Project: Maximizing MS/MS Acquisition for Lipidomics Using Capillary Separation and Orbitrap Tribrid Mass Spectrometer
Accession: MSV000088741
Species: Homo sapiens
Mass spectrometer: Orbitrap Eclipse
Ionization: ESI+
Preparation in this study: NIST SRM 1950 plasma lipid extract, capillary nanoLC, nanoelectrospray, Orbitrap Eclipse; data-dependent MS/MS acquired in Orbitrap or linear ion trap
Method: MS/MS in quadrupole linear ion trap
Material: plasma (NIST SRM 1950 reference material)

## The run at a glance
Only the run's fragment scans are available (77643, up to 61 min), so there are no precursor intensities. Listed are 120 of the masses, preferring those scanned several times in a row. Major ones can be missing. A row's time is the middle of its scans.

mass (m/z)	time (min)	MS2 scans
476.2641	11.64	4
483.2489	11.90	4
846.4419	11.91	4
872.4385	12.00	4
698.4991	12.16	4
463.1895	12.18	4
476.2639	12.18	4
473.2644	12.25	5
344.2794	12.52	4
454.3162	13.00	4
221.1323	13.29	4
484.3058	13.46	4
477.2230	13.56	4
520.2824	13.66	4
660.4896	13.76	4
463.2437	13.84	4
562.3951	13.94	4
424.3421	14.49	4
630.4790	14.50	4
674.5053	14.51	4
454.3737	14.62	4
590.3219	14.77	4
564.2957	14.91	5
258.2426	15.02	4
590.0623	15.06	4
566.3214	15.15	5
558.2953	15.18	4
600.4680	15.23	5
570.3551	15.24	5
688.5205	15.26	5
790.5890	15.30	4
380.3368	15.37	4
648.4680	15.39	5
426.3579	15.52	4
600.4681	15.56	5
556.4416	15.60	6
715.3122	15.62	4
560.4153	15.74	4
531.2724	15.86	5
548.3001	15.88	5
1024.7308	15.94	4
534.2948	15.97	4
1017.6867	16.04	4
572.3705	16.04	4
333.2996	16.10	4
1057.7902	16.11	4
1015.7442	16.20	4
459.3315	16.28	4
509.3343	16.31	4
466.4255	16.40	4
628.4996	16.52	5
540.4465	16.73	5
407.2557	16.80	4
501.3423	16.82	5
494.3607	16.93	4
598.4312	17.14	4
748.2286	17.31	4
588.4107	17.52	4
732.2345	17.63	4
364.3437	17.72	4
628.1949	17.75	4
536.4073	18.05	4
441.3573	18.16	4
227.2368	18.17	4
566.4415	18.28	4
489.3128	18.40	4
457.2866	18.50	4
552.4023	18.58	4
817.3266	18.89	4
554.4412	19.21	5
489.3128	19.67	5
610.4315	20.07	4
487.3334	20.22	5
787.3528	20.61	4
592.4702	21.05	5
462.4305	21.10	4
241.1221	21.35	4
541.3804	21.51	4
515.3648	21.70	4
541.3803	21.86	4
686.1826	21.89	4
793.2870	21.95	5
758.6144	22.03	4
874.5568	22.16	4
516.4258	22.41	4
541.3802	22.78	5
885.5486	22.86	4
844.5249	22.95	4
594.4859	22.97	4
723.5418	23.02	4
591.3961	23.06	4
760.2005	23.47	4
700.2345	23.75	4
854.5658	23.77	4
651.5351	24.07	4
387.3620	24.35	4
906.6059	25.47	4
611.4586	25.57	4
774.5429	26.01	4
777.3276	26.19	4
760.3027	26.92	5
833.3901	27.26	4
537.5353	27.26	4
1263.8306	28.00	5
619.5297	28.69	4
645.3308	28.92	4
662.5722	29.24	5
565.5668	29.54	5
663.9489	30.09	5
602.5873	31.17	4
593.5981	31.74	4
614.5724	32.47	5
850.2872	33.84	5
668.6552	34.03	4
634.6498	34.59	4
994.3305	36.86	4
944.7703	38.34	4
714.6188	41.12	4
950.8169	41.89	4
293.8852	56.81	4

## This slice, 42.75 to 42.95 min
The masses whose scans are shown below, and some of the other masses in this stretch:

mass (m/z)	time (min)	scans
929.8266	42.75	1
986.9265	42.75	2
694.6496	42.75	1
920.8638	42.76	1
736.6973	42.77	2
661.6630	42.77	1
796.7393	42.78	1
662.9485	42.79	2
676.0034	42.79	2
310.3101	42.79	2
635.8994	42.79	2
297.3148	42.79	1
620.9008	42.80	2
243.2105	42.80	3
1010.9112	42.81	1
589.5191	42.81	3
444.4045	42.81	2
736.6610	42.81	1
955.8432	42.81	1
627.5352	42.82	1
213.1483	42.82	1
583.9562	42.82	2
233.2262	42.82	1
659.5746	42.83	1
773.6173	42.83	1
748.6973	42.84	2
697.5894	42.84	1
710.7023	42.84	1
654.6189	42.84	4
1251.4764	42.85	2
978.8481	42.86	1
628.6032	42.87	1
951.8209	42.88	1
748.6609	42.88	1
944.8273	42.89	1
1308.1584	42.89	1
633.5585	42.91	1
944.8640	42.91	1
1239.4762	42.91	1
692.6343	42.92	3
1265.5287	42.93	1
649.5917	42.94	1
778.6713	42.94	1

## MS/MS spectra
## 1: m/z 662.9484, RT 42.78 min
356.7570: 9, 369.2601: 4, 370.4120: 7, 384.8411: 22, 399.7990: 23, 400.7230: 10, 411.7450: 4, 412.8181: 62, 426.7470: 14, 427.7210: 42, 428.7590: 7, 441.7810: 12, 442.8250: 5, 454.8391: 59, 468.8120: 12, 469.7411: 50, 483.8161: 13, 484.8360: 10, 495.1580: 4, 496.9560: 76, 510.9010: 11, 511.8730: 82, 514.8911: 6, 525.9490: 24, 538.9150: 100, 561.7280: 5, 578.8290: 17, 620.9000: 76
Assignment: Reads as inorganic or metal-containing ion.

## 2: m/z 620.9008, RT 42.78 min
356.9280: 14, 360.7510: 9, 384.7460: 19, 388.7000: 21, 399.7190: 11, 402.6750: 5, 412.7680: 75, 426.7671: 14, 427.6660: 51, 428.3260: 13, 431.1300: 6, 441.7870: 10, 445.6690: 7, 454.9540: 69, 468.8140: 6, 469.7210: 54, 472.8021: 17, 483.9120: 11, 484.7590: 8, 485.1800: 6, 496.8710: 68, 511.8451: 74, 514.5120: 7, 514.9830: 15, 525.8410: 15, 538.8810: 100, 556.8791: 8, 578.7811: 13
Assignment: Reads as inorganic or metal-containing ion.

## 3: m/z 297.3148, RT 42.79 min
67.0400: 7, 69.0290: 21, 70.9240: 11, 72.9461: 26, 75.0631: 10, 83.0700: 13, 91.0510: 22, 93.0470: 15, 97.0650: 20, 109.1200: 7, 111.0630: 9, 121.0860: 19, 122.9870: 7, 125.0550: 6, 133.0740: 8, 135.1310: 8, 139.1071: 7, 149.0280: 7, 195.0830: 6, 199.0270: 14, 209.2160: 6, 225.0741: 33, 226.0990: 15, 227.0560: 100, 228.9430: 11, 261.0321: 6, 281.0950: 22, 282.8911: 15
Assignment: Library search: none. No formula scored well.

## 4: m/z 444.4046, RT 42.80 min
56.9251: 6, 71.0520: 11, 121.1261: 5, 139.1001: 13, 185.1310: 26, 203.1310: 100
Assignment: Composition C26H54NO4+; not identified further. A better scan would help confirm this.

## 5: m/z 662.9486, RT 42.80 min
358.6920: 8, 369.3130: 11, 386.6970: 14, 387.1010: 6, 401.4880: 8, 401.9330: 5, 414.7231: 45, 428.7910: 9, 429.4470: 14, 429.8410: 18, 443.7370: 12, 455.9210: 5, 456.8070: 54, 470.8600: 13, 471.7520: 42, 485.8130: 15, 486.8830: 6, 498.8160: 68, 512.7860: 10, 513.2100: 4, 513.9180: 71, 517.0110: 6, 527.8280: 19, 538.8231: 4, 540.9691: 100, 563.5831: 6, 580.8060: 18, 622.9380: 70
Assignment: Reads as inorganic or metal-containing ion.

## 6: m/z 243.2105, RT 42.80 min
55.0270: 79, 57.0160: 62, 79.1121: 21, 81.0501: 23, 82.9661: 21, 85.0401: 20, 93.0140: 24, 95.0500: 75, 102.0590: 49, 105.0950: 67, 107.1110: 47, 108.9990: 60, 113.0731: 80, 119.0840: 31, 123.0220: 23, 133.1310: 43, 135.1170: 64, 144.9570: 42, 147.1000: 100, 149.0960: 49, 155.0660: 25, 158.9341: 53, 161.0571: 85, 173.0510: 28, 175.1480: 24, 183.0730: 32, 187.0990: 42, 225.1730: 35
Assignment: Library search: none. No formula scored well. Neutral losses: C5H8 to 175.1480.

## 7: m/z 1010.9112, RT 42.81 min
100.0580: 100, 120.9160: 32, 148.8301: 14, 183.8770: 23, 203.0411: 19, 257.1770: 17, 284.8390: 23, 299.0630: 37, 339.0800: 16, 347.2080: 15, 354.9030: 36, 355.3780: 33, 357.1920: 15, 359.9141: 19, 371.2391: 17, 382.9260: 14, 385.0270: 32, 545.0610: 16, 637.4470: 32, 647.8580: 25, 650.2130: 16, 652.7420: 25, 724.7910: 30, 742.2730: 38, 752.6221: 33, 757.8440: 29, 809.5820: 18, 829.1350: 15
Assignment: Tentative composition C65H120NO6+. Much of the strong signal is not assigned to this ion.

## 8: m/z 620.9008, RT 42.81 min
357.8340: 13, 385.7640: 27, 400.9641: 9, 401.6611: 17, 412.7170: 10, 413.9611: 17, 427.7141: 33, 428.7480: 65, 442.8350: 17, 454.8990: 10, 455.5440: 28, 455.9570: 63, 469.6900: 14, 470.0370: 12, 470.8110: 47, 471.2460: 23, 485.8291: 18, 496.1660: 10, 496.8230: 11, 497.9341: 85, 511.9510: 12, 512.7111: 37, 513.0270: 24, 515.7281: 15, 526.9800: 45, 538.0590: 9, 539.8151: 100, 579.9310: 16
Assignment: Reads as inorganic or metal-containing ion.

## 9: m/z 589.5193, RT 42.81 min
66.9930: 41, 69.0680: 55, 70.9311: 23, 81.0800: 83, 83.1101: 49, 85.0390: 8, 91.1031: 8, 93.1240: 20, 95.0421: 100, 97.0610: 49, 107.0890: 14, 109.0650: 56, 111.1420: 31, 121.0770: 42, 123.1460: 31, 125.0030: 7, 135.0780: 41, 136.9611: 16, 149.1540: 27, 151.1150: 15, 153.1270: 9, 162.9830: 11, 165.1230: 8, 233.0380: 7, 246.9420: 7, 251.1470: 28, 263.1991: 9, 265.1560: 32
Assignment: Tentative composition C38H69O4+.

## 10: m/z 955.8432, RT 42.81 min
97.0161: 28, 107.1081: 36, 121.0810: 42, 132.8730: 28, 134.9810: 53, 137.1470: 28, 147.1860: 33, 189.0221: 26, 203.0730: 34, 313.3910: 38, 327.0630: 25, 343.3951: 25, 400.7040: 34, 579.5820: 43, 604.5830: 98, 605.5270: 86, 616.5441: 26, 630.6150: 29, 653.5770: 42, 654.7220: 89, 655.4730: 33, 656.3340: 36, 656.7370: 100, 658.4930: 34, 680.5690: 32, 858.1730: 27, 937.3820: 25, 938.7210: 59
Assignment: Tentative composition C60H111N2O6+. Another ion of the same compound would help confirm this.

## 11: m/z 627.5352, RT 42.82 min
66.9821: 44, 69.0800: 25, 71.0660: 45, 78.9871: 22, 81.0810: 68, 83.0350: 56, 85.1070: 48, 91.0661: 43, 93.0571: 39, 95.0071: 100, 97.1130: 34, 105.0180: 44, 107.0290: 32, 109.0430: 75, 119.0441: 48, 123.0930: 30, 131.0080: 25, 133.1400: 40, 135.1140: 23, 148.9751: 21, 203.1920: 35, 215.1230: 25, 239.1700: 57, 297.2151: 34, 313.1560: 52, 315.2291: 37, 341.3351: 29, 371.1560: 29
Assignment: Tentative composition C41H71O4+. A better scan would help confirm this.

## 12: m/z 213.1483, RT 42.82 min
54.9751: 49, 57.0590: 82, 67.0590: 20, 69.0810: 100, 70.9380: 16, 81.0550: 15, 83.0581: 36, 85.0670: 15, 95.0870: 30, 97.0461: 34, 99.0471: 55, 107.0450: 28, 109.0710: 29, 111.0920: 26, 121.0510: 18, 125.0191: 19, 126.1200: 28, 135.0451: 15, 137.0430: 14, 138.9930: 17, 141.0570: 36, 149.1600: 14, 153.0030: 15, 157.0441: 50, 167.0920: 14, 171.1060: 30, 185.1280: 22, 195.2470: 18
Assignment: Tentative composition C12H21O3+. This spectrum alone may not be enough to confirm it. Much of the strong signal is not assigned to this ion.

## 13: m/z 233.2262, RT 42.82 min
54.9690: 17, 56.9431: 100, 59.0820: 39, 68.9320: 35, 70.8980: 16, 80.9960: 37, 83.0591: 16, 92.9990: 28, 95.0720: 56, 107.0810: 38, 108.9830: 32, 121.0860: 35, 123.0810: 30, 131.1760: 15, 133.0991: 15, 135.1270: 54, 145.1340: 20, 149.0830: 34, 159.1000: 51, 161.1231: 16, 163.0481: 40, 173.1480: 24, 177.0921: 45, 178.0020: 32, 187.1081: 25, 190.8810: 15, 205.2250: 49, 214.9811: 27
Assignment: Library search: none. No formula scored well.

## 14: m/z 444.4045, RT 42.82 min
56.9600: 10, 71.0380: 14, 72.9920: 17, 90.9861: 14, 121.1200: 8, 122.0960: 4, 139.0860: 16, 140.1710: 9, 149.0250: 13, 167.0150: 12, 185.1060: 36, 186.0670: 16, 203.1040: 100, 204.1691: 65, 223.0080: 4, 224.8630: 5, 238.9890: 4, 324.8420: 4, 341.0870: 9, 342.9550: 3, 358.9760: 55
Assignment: Composition C26H54NO4+; not identified further. A better scan would help confirm this. Much of the strong signal is not assigned to this ion.

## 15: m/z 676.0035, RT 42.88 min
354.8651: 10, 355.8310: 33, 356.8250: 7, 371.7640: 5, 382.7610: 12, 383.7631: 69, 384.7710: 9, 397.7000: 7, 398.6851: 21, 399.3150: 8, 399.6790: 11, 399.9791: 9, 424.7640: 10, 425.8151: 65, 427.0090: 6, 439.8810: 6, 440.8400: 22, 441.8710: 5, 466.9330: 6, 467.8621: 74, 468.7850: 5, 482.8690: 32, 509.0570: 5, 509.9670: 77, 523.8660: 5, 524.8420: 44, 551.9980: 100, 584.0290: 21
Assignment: Reads as inorganic or metal-containing ion.

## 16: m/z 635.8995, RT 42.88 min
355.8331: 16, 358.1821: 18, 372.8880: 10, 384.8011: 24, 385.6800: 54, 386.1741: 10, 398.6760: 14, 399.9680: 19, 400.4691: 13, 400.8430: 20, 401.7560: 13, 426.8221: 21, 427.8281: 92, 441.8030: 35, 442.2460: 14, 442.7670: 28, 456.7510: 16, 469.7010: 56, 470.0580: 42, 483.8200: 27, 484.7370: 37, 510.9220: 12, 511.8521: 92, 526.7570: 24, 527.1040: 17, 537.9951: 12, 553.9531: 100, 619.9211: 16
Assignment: Reads as inorganic or metal-containing ion.

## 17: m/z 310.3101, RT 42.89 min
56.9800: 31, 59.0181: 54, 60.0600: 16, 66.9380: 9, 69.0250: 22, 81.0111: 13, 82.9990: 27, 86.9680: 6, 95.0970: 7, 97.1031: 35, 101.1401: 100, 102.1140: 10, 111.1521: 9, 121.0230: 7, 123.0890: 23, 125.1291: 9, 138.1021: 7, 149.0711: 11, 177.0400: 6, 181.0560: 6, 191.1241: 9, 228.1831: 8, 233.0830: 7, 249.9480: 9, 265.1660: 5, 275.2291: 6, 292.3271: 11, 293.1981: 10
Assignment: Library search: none. No formula scored well.

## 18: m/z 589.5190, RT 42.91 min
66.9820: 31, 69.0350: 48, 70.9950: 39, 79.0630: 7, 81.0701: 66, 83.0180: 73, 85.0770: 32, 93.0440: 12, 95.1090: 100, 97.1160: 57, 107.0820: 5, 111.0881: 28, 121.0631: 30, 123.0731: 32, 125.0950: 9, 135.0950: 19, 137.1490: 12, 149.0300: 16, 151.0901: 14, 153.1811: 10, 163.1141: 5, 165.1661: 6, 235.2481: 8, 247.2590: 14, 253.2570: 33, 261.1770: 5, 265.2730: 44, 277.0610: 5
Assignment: Tentative composition C38H69O4+. Much of the strong signal is not assigned to this ion.

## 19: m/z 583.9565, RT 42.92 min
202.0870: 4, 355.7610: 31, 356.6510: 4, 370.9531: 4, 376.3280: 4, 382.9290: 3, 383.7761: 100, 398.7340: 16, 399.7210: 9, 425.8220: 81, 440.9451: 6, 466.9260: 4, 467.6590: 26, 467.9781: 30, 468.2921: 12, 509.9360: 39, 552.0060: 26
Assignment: Reads as inorganic or metal-containing ion.

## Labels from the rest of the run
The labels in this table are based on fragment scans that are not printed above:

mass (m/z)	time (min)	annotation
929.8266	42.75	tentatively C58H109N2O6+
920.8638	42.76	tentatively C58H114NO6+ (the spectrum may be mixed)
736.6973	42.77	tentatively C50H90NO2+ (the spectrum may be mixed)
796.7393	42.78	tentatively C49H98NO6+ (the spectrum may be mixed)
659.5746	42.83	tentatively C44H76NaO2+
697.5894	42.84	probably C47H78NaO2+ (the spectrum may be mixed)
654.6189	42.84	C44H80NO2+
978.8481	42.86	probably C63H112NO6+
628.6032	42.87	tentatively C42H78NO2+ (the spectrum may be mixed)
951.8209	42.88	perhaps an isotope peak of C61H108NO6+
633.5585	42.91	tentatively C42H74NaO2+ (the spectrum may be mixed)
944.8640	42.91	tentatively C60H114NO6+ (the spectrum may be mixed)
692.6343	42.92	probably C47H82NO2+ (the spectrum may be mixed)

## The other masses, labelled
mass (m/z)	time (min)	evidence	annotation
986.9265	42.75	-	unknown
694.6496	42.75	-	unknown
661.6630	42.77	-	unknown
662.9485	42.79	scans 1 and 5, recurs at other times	probably an inorganic or metal-containing ion (perhaps background, or a peak's tail)
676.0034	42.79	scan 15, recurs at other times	probably an inorganic or metal-containing ion (perhaps background, or a peak's tail)
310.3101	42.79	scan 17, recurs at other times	unknown (perhaps background, or a peak's tail)
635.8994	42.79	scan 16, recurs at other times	probably an inorganic or metal-containing ion (perhaps background, or a peak's tail)
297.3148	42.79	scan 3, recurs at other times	unknown (perhaps background, or a peak's tail)
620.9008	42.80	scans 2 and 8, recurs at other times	probably an inorganic or metal-containing ion (perhaps background, or a peak's tail)
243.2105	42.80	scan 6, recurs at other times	unknown (perhaps background, or a peak's tail)
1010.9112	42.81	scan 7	tentatively C65H120NO6+ (the spectrum may be mixed)
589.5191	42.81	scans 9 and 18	tentatively C38H69O4+
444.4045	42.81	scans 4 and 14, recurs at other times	probably C26H54NO4+ (perhaps background, or a peak's tail)
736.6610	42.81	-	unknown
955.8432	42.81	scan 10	tentatively C60H111N2O6+
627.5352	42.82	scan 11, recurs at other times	tentatively C41H71O4+ (perhaps background, or a peak's tail)
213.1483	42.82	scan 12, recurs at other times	tentatively C12H21O3+ (the spectrum may be mixed) (perhaps background, or a peak's tail)
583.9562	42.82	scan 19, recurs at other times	probably an inorganic or metal-containing ion (perhaps background, or a peak's tail)
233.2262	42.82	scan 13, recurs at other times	unknown (perhaps background, or a peak's tail)
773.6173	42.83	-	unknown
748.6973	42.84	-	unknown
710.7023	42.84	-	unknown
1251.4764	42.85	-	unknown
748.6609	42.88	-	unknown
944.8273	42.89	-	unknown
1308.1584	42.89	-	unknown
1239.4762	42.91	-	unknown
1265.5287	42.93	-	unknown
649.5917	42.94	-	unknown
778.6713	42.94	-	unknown